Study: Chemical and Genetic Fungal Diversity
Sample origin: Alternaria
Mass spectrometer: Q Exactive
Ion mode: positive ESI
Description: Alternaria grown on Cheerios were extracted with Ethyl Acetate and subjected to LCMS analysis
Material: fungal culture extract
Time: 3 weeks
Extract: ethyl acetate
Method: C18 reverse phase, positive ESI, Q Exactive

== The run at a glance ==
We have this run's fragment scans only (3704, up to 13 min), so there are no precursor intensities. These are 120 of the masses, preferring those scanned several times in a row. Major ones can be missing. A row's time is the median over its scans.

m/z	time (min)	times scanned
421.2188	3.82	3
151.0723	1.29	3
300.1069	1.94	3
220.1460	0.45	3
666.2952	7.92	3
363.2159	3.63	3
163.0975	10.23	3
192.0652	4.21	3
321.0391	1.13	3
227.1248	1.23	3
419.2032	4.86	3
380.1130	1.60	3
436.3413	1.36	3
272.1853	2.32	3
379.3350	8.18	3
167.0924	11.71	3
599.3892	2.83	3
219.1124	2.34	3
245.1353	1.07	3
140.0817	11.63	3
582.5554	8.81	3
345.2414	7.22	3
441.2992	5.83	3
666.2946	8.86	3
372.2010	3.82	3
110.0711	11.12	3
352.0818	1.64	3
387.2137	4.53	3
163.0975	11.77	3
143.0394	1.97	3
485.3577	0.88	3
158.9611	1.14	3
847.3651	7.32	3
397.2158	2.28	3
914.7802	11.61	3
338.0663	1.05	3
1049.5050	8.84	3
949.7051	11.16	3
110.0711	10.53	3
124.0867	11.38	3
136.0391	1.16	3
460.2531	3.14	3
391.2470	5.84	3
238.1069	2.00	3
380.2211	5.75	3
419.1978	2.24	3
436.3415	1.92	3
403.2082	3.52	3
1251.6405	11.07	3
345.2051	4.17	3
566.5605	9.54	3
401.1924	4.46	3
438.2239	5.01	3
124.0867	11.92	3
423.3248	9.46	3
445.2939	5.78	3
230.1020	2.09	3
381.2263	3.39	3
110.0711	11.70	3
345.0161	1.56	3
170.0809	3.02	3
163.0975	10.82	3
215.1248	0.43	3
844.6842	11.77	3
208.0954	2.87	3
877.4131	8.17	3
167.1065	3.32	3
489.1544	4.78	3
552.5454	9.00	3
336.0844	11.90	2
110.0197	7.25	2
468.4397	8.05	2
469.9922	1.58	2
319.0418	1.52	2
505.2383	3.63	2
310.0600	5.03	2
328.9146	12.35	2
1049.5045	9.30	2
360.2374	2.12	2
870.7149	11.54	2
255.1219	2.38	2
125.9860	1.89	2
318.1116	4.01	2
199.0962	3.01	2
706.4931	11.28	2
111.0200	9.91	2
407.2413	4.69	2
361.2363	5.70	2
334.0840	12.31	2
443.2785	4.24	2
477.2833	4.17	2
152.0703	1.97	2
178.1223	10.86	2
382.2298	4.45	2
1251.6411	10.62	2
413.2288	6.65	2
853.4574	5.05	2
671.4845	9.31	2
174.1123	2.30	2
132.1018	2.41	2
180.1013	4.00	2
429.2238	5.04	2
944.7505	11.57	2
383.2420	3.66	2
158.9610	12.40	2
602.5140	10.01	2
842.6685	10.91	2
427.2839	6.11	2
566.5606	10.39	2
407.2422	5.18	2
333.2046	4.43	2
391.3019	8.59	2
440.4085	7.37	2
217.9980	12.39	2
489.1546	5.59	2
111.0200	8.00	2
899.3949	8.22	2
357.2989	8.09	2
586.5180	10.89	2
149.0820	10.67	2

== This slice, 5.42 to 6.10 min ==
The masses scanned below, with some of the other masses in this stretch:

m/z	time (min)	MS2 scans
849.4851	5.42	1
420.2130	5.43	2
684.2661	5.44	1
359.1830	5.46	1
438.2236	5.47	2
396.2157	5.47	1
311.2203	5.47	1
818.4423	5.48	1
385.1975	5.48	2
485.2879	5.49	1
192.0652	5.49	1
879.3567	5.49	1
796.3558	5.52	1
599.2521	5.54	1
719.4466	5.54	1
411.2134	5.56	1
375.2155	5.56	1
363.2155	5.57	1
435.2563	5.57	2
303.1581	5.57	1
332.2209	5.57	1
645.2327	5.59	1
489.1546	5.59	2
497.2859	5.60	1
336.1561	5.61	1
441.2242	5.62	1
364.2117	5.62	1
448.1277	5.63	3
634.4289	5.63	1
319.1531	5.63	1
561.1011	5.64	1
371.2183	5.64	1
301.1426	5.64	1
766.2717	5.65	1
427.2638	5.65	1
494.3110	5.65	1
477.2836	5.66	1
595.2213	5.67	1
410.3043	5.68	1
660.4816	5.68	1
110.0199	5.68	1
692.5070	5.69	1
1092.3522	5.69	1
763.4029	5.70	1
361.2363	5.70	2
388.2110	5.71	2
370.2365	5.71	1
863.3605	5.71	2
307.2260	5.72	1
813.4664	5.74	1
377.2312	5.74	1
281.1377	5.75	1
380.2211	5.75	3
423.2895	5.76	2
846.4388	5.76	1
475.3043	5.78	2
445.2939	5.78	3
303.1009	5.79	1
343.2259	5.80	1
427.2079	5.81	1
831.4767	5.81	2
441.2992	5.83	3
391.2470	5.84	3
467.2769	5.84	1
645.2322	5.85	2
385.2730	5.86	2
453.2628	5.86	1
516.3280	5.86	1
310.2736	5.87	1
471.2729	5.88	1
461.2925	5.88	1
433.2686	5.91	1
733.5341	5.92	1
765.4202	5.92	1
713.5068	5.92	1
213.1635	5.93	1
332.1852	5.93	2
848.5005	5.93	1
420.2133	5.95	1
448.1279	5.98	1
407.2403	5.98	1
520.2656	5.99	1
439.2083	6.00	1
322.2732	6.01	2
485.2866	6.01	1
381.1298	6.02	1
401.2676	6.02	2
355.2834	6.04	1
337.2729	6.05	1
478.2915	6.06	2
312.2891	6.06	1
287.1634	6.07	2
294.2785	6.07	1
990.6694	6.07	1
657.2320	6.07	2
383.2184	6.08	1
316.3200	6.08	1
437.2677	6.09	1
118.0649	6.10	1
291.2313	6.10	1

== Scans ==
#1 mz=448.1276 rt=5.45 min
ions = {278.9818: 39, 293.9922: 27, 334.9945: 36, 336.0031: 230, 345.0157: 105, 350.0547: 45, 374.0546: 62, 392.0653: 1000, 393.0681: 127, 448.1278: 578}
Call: Reads as metal adduct ion. (p = 0.50)

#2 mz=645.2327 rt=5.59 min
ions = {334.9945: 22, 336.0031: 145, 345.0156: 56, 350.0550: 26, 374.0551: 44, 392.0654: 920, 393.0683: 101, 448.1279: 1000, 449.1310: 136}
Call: Ion formula probably C33H39O13+. The selected precursor is its M+2 isotope peak.

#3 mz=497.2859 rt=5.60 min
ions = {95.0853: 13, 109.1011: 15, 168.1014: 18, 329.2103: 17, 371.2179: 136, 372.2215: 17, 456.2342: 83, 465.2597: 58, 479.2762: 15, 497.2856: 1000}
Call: Ion formula probably C28H42NaO6+. This scan alone may not settle the call. (p = 0.79).
Fragment ions: 95.0853: C7H11+; 109.1011: C8H13+; 329.2103: C21H29O3+; 371.2179: C21H32NaO4+; 465.2597: C27H38NaO5+; 479.2762: C28H40NaO5+; 497.2856: C28H42NaO6+ (precursor)

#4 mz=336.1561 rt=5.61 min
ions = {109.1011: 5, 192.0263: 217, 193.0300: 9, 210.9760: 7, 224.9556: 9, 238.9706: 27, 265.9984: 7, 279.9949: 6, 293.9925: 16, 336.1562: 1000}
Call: Composition C19H23NNaO3+; not identified further. Another ion of the same compound would help confirm this.

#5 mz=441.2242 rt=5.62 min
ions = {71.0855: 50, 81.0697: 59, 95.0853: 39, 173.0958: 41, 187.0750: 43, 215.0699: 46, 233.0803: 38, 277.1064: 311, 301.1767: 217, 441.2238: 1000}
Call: C24H34NaO6+; most likely C24H34O6 as [M+Na]+. No structure assigned. This scan alone may not settle the call. (p = 0.83).
Fragment ions: 71.0855: C5H11+; 81.0697: C6H9+; 95.0853: C7H11+; 173.0958: C12H13O+; 187.0750: C12H11O2+; 215.0699: C13H11O3+; 233.0803: C13H13O4+; 277.1064: C15H17O5+; 301.1767: C17H26NaO3+; 441.2238: C24H34NaO6+ (precursor)

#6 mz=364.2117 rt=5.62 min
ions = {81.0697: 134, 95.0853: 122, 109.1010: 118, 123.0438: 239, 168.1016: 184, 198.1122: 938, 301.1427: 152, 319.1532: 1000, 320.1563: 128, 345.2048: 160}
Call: Ion formula probably C20H30NO5+. (p = 0.63).
Fragment ions: 81.0697: C6H9+; 95.0853: C7H11+; 109.1010: C8H13+; 123.0438: C7H7O2+; 168.1016: C9H14NO2+; 198.1122: C10H16NO3+; 301.1427: C18H21O4+; 319.1532: C18H23O5+

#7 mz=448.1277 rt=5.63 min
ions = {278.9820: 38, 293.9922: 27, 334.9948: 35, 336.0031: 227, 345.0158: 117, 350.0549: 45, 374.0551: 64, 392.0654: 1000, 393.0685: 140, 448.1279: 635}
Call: Reads as metal adduct ion. (p = 0.50)

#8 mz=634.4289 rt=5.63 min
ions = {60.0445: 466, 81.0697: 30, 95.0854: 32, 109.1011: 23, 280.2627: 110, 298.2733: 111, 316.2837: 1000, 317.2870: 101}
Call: Formula candidates: C36H60NO8+ 0.41. Low-mass fragments fit 60.0445 C2H6NO+.

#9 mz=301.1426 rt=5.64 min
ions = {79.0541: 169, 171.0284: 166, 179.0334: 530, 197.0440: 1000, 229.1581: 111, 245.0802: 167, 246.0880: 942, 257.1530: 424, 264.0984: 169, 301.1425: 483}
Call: Ion formula probably C18H21O4+. (p = 0.78).
Fragment ions: 79.0541: C6H7+; 179.0334: C9H7O4+; 229.1581: C16H21O+; 245.0802: C14H13O4+; 246.0880: C14H14O4+•; 257.1530: C17H21O2+; 301.1425: C18H21O4+ (precursor)

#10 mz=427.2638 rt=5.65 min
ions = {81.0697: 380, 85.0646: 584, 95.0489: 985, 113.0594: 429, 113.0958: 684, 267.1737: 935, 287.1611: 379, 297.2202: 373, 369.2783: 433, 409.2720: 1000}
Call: Low-mass fragments fit 113.0958 C7H13O+, 113.0594 C6H9O2+, 95.0489 C6H7O+, 85.0646 C5H9O+, 81.0697 C6H9+.

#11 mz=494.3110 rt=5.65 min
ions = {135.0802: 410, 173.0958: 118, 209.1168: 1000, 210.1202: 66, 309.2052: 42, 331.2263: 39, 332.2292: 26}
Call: [M+NH4]+ of C27H40O7, probably CCCCOCCOCC(O)COc1ccc(C(C)(C)c2ccc(OCC(O)CO)cc2)cc1. (p = 0.78). Likely class: Benzene and substituted derivatives.
Fragment ions: 135.0802: C9H11O+; 173.0958: C12H13O+; 209.1168: C12H17O3+ from *C(C)(C)c1ccc(OCC(O)CO)cc1; 309.2052: C18H29O4+
Ranked candidates for C27H40O7 [M+NH4]+: CCCCOCCOCC(O)COc1ccc(C(C)(C)c2ccc(OCC(O)CO)cc2)cc1: 0.78; none of these: 0.22

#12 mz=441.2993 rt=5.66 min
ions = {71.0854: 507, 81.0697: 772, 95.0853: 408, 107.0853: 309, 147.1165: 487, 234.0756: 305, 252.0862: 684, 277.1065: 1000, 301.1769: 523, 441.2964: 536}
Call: Ion formula probably C28H41O4+. (p = 0.57).
Fragment ions: 71.0854: C5H11+; 81.0697: C6H9+; 95.0853: C7H11+; 107.0853: C8H11+; 147.1165: C11H15+; 441.2964: C28H41O4+ (precursor)

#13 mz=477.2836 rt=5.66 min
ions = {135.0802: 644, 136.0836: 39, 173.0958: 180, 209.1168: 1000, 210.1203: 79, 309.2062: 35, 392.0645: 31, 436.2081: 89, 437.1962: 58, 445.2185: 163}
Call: Comes out with scan 11, and the two masses fit one molecule, C27H40O7, as [M+NH4]+ there and [M+H]+ here. [M+H]+ of C27H40O7, probably CCCCOCCOCC(O)COc1ccc(C(C)(C)c2ccc(OCC(O)CO)cc2)cc1. (p = 0.72).
Fragment ions: 135.0802: C9H11O+; 173.0958: C12H13O+; 209.1168: C12H17O3+ from *C(C)(C)c1ccc(OCC(O)CO)cc1
Ranked candidates for C27H40O7 [M+H]+: CCCCOCCOCC(O)COc1ccc(C(C)(C)c2ccc(OCC(O)CO)cc2)cc1: 0.72; none of these: 0.28

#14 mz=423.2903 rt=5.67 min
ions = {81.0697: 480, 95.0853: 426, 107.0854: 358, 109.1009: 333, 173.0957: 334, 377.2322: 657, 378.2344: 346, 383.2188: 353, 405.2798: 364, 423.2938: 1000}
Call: Mass differences fit H2O to 405.2798. Low-mass fragments fit 109.1009 C8H13+, 107.0854 C8H11+, 95.0853 C7H11+, 81.0697 C6H9+.

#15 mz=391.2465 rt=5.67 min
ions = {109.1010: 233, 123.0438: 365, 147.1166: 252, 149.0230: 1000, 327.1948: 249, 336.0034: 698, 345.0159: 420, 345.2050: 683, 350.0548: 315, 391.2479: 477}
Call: C23H35O5+; most likely C23H34O5 as [M+H]+. No structure assigned. This scan alone may not settle the call. (p = 0.81).
Fragment ions: 109.1010: C8H13+; 123.0438: C7H7O2+; 147.1166: C11H15+; 149.0230: C8H5O3+; 327.1948: C21H27O3+; 345.2050: C21H29O4+; 391.2479: C23H35O5+ (precursor)

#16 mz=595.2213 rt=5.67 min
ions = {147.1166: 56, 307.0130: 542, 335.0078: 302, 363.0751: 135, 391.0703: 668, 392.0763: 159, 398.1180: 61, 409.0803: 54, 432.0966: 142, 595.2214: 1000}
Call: Best formula C33H33F3N2O3S as [M+H]+; not identified further.
Fragment ions: 147.1166: C11H15+; 363.0751: C21H13F2N2S+; 409.0803: C22H15F2N2O2S+; 432.0966: C26H15F3O3+•; 595.2214: C33H34F3N2O3S+ (precursor)

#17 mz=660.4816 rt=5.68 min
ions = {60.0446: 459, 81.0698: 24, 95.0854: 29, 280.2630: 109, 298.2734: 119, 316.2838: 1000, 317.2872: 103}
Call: Formula candidates: C39H66NO7+ 0.87. If C39H66NO7+: assigned product ions: 316.2838 C18H38NO3+, 298.2734 C18H36NO2+, 280.2630 C18H34NO+, 60.0446 C2H6NO+.

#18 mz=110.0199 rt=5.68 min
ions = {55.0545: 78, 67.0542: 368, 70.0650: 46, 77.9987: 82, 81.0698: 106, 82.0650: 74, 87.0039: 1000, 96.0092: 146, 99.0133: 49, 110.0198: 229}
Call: Unassigned.

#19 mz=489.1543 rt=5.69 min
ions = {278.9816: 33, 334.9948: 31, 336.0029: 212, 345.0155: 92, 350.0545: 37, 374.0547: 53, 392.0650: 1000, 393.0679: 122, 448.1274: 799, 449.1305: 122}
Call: Unassigned.

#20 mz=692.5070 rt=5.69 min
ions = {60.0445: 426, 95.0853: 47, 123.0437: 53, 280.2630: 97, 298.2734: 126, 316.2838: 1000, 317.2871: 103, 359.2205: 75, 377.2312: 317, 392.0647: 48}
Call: Formula candidates: C40H70NO8+ 0.64. The first would be C40H69NO8 as [M+H]+. If C40H70NO8+: assigned ions: 377.2312 C22H33O5+, 359.2205 C22H31O4+, 316.2838 C18H38NO3+, 298.2734 C18H36NO2+, 280.2630 C18H34NO+, 123.0437 C7H7O2+, 95.0853 C7H11+, 60.0445 C2H6NO+.

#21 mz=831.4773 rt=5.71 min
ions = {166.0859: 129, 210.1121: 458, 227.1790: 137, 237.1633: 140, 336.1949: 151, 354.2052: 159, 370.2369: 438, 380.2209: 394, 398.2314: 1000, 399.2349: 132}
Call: Ion formula probably C48H67N2O10+. (p = 0.60).
Fragment ions: 166.0859: C9H12NO2+; 210.1121: C11H16NO3+; 227.1790: C17H23+; 237.1633: C18H21+; 336.1949: C22H26NO2+; 354.2052: C22H28NO3+; 370.2369: C23H32NO3+; 380.2209: C24H30NO3+; 398.2314: C24H32NO4+

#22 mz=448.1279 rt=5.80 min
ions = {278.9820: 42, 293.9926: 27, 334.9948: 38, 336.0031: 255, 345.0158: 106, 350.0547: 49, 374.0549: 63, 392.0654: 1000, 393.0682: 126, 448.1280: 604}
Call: Reads as metal adduct ion. (p = 0.50)

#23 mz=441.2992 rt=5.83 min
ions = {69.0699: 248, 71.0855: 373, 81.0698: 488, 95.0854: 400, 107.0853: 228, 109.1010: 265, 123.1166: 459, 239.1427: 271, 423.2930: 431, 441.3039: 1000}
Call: Low-mass fragments fit 123.1166 C9H15+, 109.1010 C8H13+, 107.0853 C8H11+, 95.0854 C7H11+, 81.0698 C6H9+, 71.0855 C5H11+, 69.0699 C5H9+.

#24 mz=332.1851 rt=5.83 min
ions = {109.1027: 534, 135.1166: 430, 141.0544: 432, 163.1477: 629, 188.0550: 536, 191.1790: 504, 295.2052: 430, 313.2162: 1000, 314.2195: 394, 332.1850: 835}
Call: Composition C19H26NO4+; not identified further. This scan alone may not settle the call.

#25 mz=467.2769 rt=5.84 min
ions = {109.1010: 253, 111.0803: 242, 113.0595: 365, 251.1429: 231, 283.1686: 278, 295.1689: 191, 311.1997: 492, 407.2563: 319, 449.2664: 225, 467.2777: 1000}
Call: Composition C29H39O5+; not identified further. (p = 0.93).
Fragment ions: 109.1010: C8H13+; 111.0803: C7H11O+; 113.0595: C6H9O2+; 251.1429: C18H19O+; 283.1686: C19H23O2+; 295.1689: C20H23O2+; 311.1997: C21H27O2+; 407.2563: C27H35O3+; 449.2664: C29H37O4+; 467.2777: C29H39O5+ (precursor)

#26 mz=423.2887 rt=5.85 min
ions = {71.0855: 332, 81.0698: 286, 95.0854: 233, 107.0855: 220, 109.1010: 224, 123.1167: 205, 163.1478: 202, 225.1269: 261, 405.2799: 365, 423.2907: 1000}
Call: Composition C28H39O3+; not identified further. (p = 0.99).
Fragment ions: 71.0855: C5H11+; 81.0698: C6H9+; 95.0854: C7H11+; 107.0855: C8H11+; 109.1010: C8H13+; 123.1167: C9H15+; 163.1478: C12H19+; 225.1269: C16H17O+; 423.2907: C28H39O3+ (precursor)

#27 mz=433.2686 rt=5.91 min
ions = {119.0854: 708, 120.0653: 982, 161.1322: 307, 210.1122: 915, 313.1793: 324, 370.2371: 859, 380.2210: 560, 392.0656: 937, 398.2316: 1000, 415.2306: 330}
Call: C24H37N2O5+; most likely C24H33NO5 as [M+NH4]+. No structure assigned. (p = 0.76).
Fragment ions: 119.0854: C9H11+; 120.0653: C4H10NO3+; 161.1322: C12H17+; 210.1122: C11H16NO3+; 313.1793: C20H25O3+; 370.2371: C23H32NO3+; 380.2210: C24H30NO3+; 398.2316: C24H32NO4+

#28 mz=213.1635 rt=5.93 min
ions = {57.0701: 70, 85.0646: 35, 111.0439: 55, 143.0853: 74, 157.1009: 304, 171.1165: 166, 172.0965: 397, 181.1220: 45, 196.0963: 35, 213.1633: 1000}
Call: Composition C16H21+; not identified further. (p = 0.94).
Fragment ions: 57.0701: C4H9+; 143.0853: C11H11+; 157.1009: C12H13+; 171.1165: C13H15+; 213.1633: C16H21+ (precursor)

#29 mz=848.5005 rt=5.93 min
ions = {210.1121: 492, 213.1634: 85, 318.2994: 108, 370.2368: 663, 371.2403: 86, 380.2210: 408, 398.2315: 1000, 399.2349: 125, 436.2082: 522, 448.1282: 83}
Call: Elutes with scan 27, and the two masses fit one molecule, C24H33NO5, as [M+NH4]+ there and [2M+NH4]+ here. That would make the ion C48H70N3O10+.
Fragment ions: 210.1121: C11H16NO3+; 213.1634: C16H21+; 318.2994: C18H40NO3+; 370.2368: C23H32NO3+; 380.2210: C24H30NO3+; 398.2315: C24H32NO4+; 448.1282: C27H18N3O4+

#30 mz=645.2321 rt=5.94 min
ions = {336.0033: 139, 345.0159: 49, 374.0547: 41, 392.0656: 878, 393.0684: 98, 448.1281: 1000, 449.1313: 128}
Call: Ion formula probably C33H39O13+. The selected precursor is its M+2 isotope peak.

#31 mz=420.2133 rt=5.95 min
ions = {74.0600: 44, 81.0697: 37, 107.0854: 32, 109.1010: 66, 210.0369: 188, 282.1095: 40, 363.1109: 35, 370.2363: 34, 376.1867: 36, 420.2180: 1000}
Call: Low-mass fragments fit 109.1010 C8H13+, 107.0854 C8H11+, 81.0697 C6H9+, 74.0600 C3H8NO+.

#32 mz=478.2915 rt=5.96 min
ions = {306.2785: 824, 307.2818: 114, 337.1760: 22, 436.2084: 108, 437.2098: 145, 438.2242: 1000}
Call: Ion formula probably C23H45NO7P+. Some main peaks are unassigned, so the spectrum may be mixed.

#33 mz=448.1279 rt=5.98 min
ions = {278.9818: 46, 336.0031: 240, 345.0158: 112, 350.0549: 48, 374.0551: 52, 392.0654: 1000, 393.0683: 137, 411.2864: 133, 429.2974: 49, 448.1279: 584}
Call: Reads as metal adduct ion. (p = 0.50)

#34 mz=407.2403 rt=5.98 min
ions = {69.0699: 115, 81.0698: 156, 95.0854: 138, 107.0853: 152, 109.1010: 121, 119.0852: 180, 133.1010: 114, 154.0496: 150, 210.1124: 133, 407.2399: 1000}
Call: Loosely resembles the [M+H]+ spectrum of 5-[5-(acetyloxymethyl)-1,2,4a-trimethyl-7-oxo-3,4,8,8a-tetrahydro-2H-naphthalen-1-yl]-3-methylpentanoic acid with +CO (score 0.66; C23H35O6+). Low-mass fragments fit 154.0496 C7H8NO3+, 133.1010 C10H13+, 119.0852 C9H11+, 109.1010 C8H13+, 107.0853 C8H11+, 95.0854 C7H11+, 81.0698 C6H9+, 69.0699 C5H9+.

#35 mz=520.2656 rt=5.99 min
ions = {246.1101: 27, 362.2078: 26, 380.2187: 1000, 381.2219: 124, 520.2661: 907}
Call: C29H39NNaO6+; most likely C29H39NO6 as [M+Na]+. No structure assigned. (p = 0.83).
Fragment ions: 380.2187: C22H31NNaO3+; 520.2661: C29H39NNaO6+ (precursor)

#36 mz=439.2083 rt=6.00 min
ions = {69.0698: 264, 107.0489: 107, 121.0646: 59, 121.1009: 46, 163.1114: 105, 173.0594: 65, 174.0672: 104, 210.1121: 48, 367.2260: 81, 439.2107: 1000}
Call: C26H31O6+; most likely C26H30O6 as [M+H]+. No structure assigned. (p = 0.88).
Fragment ions: 69.0698: C5H9+; 107.0489: C7H7O+; 121.0646: C8H9O+; 163.1114: C11H15O+; 173.0594: C11H9O2+; 174.0672: C11H10O2+•; 367.2260: C24H31O3+; 439.2107: C26H31O6+ (precursor)
Ranked candidates for C26H30O6 [M+H]+: CCC(C)C=CC=CC=CC(=O)C=C(O)C1=C2CC3=C(COC(C)C3)C(=O)C2(C)OC1=O (in silico): 0.10; none of these: 0.90

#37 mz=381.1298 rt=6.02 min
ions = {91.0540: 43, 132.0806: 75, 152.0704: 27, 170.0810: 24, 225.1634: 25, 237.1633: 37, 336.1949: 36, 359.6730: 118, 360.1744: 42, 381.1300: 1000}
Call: Ion formula probably C20H22NaO6+.

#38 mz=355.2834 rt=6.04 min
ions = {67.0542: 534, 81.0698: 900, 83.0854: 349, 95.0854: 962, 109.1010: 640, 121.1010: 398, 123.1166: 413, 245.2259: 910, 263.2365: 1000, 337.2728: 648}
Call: C21H39O4+; most likely C21H38O4 as [M+H]+. No structure assigned. (p = 0.97).
Fragment ions: 67.0542: C5H7+; 81.0698: C6H9+; 83.0854: C6H11+; 95.0854: C7H11+; 109.1010: C8H13+; 123.1166: C9H15+; 245.2259: C18H29+; 263.2365: C18H31O+; 337.2728: C21H37O3+

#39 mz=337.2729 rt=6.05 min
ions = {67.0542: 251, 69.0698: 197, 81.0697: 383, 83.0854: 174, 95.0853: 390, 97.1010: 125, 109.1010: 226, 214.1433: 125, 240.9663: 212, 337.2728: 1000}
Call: Tentatively the lipid MG 18:2 (C21H38O4, [M+H-H2O]+). (p = 0.69).
Fragment ions: 67.0542: C5H7+; 69.0698: C5H9+; 81.0697: C6H9+; 83.0854: C6H11+; 95.0853: C7H11+; 97.1010: C7H13+; 109.1010: C8H13+; 337.2728: C21H37O3+ (precursor)

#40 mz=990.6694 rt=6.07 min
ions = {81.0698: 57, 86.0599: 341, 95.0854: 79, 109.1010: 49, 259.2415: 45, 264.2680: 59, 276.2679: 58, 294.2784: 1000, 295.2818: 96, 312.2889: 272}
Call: Low-mass fragments fit 95.0854 C7H11+, 86.0599 C4H8NO+, 81.0698 C6H9+.

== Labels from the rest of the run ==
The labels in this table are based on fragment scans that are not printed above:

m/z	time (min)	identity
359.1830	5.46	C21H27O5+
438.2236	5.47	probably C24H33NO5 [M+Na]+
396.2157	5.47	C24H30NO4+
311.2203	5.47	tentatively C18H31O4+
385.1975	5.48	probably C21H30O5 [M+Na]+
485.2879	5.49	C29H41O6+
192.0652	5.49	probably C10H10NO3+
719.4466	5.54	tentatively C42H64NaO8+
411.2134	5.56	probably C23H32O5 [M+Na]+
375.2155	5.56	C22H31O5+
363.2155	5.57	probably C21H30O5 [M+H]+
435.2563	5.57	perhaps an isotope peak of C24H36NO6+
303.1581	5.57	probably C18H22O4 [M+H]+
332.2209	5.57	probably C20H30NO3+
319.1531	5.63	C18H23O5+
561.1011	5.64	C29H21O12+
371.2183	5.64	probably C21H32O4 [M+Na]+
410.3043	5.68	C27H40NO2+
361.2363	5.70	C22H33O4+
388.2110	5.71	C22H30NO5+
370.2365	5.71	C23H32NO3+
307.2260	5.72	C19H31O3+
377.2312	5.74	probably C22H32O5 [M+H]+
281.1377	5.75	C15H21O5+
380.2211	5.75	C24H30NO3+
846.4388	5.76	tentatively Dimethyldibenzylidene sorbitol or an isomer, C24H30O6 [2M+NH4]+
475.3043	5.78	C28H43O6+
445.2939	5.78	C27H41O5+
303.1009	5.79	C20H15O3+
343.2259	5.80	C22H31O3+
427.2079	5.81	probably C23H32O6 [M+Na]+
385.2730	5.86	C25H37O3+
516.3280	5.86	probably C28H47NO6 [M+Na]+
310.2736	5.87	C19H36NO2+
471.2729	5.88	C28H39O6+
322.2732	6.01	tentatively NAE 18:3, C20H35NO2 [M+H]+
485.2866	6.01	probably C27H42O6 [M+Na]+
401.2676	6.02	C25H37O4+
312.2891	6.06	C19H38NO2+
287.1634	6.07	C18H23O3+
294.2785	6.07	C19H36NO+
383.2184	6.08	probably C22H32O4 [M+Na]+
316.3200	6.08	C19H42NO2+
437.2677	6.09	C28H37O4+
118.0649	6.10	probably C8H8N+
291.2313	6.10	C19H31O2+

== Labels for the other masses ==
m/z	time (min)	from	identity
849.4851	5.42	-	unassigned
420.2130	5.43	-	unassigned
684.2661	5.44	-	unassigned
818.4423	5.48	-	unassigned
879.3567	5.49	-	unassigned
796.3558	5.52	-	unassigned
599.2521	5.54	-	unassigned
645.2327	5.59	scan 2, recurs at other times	perhaps an isotope peak of C33H39O13+ (perhaps background, or a peak's tail)
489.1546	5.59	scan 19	unassigned
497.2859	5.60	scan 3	tentatively C28H42NaO6+
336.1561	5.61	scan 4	probably C19H23NNaO3+
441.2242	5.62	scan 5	probably C24H34O6 [M+Na]+
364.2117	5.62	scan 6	tentatively C20H30NO5+
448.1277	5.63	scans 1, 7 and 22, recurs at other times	probably a metal adduct ion (perhaps background, or a peak's tail)
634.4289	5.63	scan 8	unassigned
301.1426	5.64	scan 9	tentatively C18H21O4+
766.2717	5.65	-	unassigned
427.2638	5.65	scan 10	unassigned
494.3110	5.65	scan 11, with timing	probably [M+NH4]+ of the molecule that gives 477.2836 (C27H40O7), usually a lab contaminant
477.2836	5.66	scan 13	likely CCCCOCCOCC(O)COc1ccc(C(C)(C)c2ccc(OCC(O)CO)cc2)cc1, C27H40O7 [M+H]+, usually a lab contaminant
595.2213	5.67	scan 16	probably C33H33F3N2O3S [M+H]+
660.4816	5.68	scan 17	unassigned
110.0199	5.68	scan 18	unassigned
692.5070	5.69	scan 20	unassigned
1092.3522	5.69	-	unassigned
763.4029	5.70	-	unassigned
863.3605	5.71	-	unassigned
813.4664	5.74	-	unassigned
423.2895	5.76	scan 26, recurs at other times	C28H39O3+ (perhaps background, or a peak's tail)
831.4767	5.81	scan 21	tentatively C48H67N2O10+
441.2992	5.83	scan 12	tentatively C28H41O4+
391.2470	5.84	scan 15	probably C23H34O5 [M+H]+
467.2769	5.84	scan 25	C29H39O5+
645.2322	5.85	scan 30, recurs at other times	perhaps an isotope peak of C33H39O13+ (perhaps background, or a peak's tail)
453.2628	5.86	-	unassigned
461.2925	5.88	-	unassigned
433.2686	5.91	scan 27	probably C24H33NO5 [M+NH4]+
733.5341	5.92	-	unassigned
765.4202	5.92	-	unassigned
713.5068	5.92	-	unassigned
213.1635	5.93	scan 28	C16H21+
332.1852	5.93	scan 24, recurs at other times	probably C19H26NO4+ (perhaps background, or a peak's tail)
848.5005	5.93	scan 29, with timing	probably [2M+NH4]+ of the molecule that gives 433.2686 (C24H33NO5)
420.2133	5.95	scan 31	unassigned
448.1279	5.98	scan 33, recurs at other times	probably a metal adduct ion (perhaps background, or a peak's tail)
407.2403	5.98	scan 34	unassigned
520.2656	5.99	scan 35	probably C29H39NO6 [M+Na]+
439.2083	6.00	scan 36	probably C26H30O6 [M+H]+
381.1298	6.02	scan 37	tentatively C20H22NaO6+
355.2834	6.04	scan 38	probably C21H38O4 [M+H]+
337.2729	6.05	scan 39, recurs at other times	tentatively MG 18:2, C21H38O4 [M+H-H2O]+ (perhaps background, or a peak's tail)
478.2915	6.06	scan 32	tentatively C23H45NO7P+ (the spectrum may be mixed)
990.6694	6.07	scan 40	unassigned
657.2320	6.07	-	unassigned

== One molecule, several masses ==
- At 5.66 min, 2 masses probably come from one molecule, likely CCCCOCCOCC(O)COc1ccc(C(C)(C)c2ccc(OCC(O)CO)cc2)cc1 (C27H40O7), usually a lab contaminant: 477.2836 [M+H]+ and 494.3110 [M+NH4]+.
- At 5.91 min, 2 masses probably come from one molecule, C24H33NO5: 433.2686 [M+NH4]+ and 848.5005 [2M+NH4]+.